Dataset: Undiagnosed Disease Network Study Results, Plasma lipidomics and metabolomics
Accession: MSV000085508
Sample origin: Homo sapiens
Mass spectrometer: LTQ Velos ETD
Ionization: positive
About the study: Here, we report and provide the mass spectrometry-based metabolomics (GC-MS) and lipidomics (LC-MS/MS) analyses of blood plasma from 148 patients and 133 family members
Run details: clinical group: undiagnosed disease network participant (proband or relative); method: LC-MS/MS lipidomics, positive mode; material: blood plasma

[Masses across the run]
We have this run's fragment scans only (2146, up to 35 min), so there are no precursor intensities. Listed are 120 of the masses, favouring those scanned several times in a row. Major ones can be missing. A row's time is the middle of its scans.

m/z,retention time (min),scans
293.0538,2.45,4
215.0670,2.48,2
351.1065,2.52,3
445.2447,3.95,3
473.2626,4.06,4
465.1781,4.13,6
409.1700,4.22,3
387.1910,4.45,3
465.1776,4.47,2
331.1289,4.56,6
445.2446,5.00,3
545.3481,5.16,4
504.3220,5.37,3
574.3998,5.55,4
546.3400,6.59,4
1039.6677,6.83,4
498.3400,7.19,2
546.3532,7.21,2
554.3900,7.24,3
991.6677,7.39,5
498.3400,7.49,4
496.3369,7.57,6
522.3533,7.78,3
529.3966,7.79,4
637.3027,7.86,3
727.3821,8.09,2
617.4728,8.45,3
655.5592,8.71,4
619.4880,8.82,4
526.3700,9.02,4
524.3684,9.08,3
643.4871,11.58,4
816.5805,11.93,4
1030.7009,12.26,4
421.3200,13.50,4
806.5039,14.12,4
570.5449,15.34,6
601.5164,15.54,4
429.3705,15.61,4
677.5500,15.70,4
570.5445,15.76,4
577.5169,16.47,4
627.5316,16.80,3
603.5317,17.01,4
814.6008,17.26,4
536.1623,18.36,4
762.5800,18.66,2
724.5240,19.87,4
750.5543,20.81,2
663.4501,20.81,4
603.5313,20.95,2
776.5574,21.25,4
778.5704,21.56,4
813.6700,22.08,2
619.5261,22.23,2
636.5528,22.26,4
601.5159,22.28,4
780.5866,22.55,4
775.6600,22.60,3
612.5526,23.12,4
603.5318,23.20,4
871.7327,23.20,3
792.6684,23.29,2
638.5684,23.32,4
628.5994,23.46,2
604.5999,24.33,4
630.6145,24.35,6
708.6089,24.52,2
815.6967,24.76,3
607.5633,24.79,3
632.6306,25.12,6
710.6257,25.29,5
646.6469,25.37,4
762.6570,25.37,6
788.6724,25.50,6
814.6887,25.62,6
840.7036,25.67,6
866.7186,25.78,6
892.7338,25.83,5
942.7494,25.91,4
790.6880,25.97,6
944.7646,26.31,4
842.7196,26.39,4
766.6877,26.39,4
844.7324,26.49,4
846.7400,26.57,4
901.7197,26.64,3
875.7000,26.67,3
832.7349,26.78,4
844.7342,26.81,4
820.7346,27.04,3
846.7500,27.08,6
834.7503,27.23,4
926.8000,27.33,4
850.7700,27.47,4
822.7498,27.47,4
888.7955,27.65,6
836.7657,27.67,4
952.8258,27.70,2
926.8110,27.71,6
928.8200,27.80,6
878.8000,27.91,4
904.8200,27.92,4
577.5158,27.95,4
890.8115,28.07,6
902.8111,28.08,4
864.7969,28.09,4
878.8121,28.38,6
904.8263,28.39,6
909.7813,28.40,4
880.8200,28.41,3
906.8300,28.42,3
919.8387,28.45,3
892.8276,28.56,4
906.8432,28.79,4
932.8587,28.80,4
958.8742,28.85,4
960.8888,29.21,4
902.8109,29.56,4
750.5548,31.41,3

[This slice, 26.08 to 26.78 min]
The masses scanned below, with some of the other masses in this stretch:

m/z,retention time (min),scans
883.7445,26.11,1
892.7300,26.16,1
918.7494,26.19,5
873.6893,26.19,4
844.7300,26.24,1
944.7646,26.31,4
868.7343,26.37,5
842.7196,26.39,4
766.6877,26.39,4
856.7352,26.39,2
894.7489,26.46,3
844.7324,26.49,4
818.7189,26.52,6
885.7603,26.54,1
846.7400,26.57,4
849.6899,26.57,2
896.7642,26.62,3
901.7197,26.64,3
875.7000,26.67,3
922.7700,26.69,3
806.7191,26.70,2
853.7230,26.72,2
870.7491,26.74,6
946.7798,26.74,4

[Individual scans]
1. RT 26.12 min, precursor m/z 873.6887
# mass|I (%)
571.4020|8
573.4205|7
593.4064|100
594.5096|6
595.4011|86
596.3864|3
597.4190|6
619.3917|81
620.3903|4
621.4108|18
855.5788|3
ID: Ion formula C55H94NaO6+; adduct and structure open. A better scan would help confirm this.

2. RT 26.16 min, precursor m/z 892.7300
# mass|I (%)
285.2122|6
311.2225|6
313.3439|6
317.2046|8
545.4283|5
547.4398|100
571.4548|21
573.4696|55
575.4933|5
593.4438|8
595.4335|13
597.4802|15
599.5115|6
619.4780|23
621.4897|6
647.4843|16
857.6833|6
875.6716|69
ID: Best ion formula, uncertain: C57H98NO6+. A better scan would help confirm this.

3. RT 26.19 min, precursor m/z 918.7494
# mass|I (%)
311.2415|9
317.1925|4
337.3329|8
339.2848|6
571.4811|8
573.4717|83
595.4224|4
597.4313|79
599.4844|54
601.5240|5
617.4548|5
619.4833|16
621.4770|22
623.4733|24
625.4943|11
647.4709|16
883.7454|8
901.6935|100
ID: Best ion formula, uncertain: C59H100NO6+. Some main peaks are unassigned, so the spectrum may be mixed.

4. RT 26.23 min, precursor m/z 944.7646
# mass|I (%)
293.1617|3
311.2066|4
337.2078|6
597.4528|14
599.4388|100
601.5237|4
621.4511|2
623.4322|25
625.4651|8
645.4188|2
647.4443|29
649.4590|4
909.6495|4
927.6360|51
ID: Best ion formula, uncertain: C61H102NO6+.

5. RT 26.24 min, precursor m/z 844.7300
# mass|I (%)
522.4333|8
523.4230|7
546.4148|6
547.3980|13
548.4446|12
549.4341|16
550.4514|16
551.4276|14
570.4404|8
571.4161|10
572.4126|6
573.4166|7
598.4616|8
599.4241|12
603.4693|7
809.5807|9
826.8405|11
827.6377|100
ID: Best ion formula, uncertain: C53H96NO6+. The selected precursor is its M+2 isotope peak.

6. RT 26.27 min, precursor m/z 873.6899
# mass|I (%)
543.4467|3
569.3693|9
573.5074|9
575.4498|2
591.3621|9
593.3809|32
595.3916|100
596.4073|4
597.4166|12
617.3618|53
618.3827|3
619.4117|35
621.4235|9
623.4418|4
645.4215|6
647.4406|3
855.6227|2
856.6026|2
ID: Ion formula C55H94NaO6+; adduct and structure open. A better scan would help confirm this.

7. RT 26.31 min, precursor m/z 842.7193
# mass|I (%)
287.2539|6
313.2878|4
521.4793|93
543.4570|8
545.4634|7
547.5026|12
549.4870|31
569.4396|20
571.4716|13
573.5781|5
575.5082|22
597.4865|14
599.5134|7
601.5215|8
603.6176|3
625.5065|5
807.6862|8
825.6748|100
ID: Best ion formula, uncertain: C53H96NO6+. Class: Glycerolipids.
Annotated peaks: 807.6862 C53H91O5+ (H2O + NH3 lost); 597.4865 C39H65O4+; 571.4716 C37H63O4+; 569.4396 C36H59NO4+•; 549.4870 C35H65O4+

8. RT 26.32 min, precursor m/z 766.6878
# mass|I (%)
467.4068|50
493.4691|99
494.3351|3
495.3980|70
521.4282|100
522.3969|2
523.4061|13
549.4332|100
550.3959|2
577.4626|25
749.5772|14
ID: Best ion formula, uncertain: C47H92NO6+. Some main peaks are unassigned, so the spectrum may be mixed.

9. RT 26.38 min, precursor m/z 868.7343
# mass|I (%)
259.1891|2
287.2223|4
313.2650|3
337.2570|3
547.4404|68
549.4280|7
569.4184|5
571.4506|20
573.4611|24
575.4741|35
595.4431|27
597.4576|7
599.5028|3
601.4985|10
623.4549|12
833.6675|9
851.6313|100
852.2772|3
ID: Best ion formula, uncertain: C55H98NO6+. Some main peaks are unassigned, so the spectrum may be mixed.

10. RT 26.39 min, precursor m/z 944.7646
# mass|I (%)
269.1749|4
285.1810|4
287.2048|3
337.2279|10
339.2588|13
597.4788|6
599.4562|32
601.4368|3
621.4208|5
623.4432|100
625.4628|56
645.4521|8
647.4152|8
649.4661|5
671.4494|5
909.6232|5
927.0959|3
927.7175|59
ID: Best ion formula, uncertain: C61H102NO6+. Some main peaks are unassigned, so the spectrum may be mixed.

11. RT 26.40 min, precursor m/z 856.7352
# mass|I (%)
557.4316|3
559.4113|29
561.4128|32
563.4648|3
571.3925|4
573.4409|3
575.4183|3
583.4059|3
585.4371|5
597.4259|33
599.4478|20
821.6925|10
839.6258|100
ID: Ion formula C54H98NO6+; adduct and structure open. A better scan would help confirm this. Some main peaks are unassigned, so the spectrum may be mixed.

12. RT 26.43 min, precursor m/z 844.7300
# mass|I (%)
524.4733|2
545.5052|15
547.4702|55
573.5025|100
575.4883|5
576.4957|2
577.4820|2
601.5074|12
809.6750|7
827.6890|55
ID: Best ion formula, uncertain: C53H98NO6+. A better scan would help confirm this. Some main peaks are unassigned, so the spectrum may be mixed.

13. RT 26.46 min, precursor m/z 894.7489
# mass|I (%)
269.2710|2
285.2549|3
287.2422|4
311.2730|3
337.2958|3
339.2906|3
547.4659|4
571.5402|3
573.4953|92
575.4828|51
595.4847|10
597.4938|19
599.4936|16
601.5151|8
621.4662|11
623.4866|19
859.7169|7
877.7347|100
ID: Ion formula C57H100NO6+; adduct and structure open. Class: Glycerolipids.
Annotated peaks: 859.7169 C57H95O5+ (H2O + NH3 lost); 623.4866 C40H65NO4+•; 601.5151 C39H69O4+; 575.4828 C40H63O2+

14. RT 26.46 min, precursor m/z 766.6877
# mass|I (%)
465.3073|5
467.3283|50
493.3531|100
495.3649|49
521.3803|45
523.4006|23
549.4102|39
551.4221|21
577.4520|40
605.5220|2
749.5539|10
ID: Ion formula C47H92NO6+; adduct and structure open. A better scan would help confirm this. Some main peaks are unassigned, so the spectrum may be mixed.

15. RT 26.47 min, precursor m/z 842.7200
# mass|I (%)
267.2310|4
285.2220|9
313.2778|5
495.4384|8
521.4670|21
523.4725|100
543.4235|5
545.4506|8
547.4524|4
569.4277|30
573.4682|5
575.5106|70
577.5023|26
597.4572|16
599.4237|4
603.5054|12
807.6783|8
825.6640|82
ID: Best ion formula, uncertain: C53H96NO6+. Class: Glycerolipids.
Annotated peaks: 577.5023 C36H67NO4+•; 523.4725 C33H63O4+; 495.4384 C31H59O4+; 267.2310 C17H31O2+

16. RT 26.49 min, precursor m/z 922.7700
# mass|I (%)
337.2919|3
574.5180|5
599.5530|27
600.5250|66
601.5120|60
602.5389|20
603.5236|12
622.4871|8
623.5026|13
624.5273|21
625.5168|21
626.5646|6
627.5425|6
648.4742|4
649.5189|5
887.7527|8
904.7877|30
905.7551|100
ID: Best ion formula, uncertain: C59H102NO6+. The selected precursor is its M+2 isotope peak.

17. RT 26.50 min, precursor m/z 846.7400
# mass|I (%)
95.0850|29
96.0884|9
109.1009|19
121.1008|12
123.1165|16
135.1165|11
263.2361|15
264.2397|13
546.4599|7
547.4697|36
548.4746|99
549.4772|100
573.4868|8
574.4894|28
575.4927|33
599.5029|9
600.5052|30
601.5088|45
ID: Best ion formula, uncertain: C53H98NO6+. The selected precursor is its M+2 isotope peak.

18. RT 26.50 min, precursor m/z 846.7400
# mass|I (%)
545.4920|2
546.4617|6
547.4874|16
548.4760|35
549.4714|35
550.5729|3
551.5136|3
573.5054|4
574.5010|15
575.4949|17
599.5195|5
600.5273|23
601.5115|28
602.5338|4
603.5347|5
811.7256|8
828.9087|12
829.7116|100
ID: Best ion formula, uncertain: C53H98NO6+. The selected precursor is its M+2 isotope peak.

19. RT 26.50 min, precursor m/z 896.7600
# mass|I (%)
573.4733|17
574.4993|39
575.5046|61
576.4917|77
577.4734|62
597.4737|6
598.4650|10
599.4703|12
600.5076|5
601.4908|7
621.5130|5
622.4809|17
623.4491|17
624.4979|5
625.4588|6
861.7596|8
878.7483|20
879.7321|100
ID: Best ion formula, uncertain: C57H102NO6+. A better scan would help confirm this.

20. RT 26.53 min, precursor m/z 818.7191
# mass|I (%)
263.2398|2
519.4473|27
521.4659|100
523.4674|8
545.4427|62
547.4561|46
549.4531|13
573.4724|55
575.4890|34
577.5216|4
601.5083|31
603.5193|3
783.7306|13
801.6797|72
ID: Ion formula C51H96NO6+; adduct and structure open.

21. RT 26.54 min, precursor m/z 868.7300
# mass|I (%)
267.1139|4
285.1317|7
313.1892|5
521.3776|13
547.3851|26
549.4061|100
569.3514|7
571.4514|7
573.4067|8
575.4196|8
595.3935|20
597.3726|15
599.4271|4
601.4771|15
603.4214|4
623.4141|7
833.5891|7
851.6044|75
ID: Best ion formula, uncertain: C55H98NO6+. A better scan would help confirm this.

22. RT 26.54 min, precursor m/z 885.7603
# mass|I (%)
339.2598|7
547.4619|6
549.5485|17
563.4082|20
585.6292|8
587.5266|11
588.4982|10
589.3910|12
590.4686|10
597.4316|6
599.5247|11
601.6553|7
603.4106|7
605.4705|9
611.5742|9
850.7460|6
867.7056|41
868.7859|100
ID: Ion formula C55H101N2O6+; adduct and structure open. This ion alone may not settle the call.

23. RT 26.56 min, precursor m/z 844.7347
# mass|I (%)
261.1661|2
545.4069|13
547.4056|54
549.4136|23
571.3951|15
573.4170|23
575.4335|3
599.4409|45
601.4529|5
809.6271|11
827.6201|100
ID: Best ion formula, uncertain: C53H98NO6+. Some main peaks are unassigned, so the spectrum may be mixed.

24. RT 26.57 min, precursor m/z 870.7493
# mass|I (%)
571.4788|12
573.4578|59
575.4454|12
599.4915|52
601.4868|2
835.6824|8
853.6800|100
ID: Best ion formula, uncertain: C55H100NO6+. Some main peaks are unassigned, so the spectrum may be mixed.

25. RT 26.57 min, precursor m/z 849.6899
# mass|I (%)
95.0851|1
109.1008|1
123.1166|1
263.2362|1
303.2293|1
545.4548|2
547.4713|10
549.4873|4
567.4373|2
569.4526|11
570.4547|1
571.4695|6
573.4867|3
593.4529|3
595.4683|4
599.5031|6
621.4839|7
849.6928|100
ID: Best ion formula, uncertain: C53H94NaO6+.
Annotated peaks: 849.6928 precursor; 621.4839 C39H66NaO4+; 599.5031 C39H67O4+; 593.4529 C37H62NaO4+; 573.4867 C37H65O4+; 549.4873 C35H65O4+; 547.4713 C35H63O4+; 303.2293 C18H32NaO2+; 263.2362 C18H31O+; 123.1166 C9H15+; 109.1008 C8H13+; 95.0851 C7H11+

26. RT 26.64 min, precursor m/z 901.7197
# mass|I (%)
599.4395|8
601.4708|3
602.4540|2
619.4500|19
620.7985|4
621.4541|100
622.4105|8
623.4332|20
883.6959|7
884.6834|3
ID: Ion formula C57H98NaO6+; adduct and structure open. A better scan would help confirm this.

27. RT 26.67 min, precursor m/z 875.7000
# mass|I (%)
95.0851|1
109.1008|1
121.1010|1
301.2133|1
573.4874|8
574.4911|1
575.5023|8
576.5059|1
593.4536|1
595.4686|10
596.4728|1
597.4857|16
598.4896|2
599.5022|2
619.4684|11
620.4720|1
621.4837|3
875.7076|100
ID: Ion C55H96NaO6+, likely [M+Na]+ of C55H96O6; structure open. Class: Glycerolipids.
Annotated peaks: 875.7076 precursor; 619.4684 C39H64NaO4+; 575.5023 C37H67O4+; 573.4874 C37H65O4+; 301.2133 C18H30NaO2+; 121.1010 C9H13+; 109.1008 C8H13+; 95.0851 C7H11+

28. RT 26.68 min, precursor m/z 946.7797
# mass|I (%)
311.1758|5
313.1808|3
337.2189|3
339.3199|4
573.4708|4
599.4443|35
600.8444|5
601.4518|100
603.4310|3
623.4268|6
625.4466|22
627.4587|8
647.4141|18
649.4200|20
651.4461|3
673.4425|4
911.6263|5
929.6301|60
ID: Best ion formula, uncertain: C61H104NO6+. Some main peaks are unassigned, so the spectrum may be mixed.

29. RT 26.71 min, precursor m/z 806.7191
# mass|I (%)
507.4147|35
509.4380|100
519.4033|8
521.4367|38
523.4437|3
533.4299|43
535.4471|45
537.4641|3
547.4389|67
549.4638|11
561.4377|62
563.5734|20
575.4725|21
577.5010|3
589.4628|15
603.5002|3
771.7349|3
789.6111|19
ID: Ion formula C50H96NO6+; adduct and structure open. Some main peaks are unassigned, so the spectrum may be mixed.

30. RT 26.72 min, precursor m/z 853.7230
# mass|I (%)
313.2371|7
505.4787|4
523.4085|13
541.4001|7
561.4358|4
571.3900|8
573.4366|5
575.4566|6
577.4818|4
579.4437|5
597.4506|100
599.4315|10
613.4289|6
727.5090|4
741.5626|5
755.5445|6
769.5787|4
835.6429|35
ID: Best ion formula, uncertain: C55H97O6+. This ion alone may not settle the call.
Annotated peaks: 599.4315 C37H59O6+; 597.4506 C38H61O5+; 577.4818 C36H65O5+; 313.2371 C18H33O4+

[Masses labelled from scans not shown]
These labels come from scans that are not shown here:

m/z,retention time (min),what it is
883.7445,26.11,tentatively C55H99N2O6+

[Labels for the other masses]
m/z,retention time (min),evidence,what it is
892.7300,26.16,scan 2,tentatively C57H98NO6+
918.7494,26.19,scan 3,tentatively C59H100NO6+ (the spectrum may be mixed)
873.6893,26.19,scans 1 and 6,probably C55H94NaO6+
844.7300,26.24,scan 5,perhaps an isotope peak of C53H96NO6+
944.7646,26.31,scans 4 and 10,tentatively C61H102NO6+
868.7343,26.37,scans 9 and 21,tentatively C55H98NO6+ (the spectrum may be mixed)
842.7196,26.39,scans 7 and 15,tentatively C53H96NO6+
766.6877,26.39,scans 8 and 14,tentatively C47H92NO6+ (the spectrum may be mixed)
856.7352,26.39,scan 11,probably C54H98NO6+ (the spectrum may be mixed)
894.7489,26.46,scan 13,C57H100NO6+
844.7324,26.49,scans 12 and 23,tentatively C53H98NO6+ (the spectrum may be mixed)
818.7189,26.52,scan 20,probably C51H96NO6+
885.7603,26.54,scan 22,probably C55H101N2O6+
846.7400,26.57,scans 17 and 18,perhaps an isotope peak of C53H98NO6+
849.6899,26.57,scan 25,tentatively C53H94NaO6+
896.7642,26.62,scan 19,tentatively C57H102NO6+
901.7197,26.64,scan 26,probably C57H98NaO6+
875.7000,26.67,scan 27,probably C55H96O6 [M+Na]+
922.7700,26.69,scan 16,perhaps an isotope peak of C59H102NO6+
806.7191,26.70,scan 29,probably C50H96NO6+ (the spectrum may be mixed)
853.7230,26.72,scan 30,tentatively C55H97O6+
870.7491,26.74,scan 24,tentatively C55H100NO6+ (the spectrum may be mixed)
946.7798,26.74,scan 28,tentatively C61H104NO6+ (the spectrum may be mixed)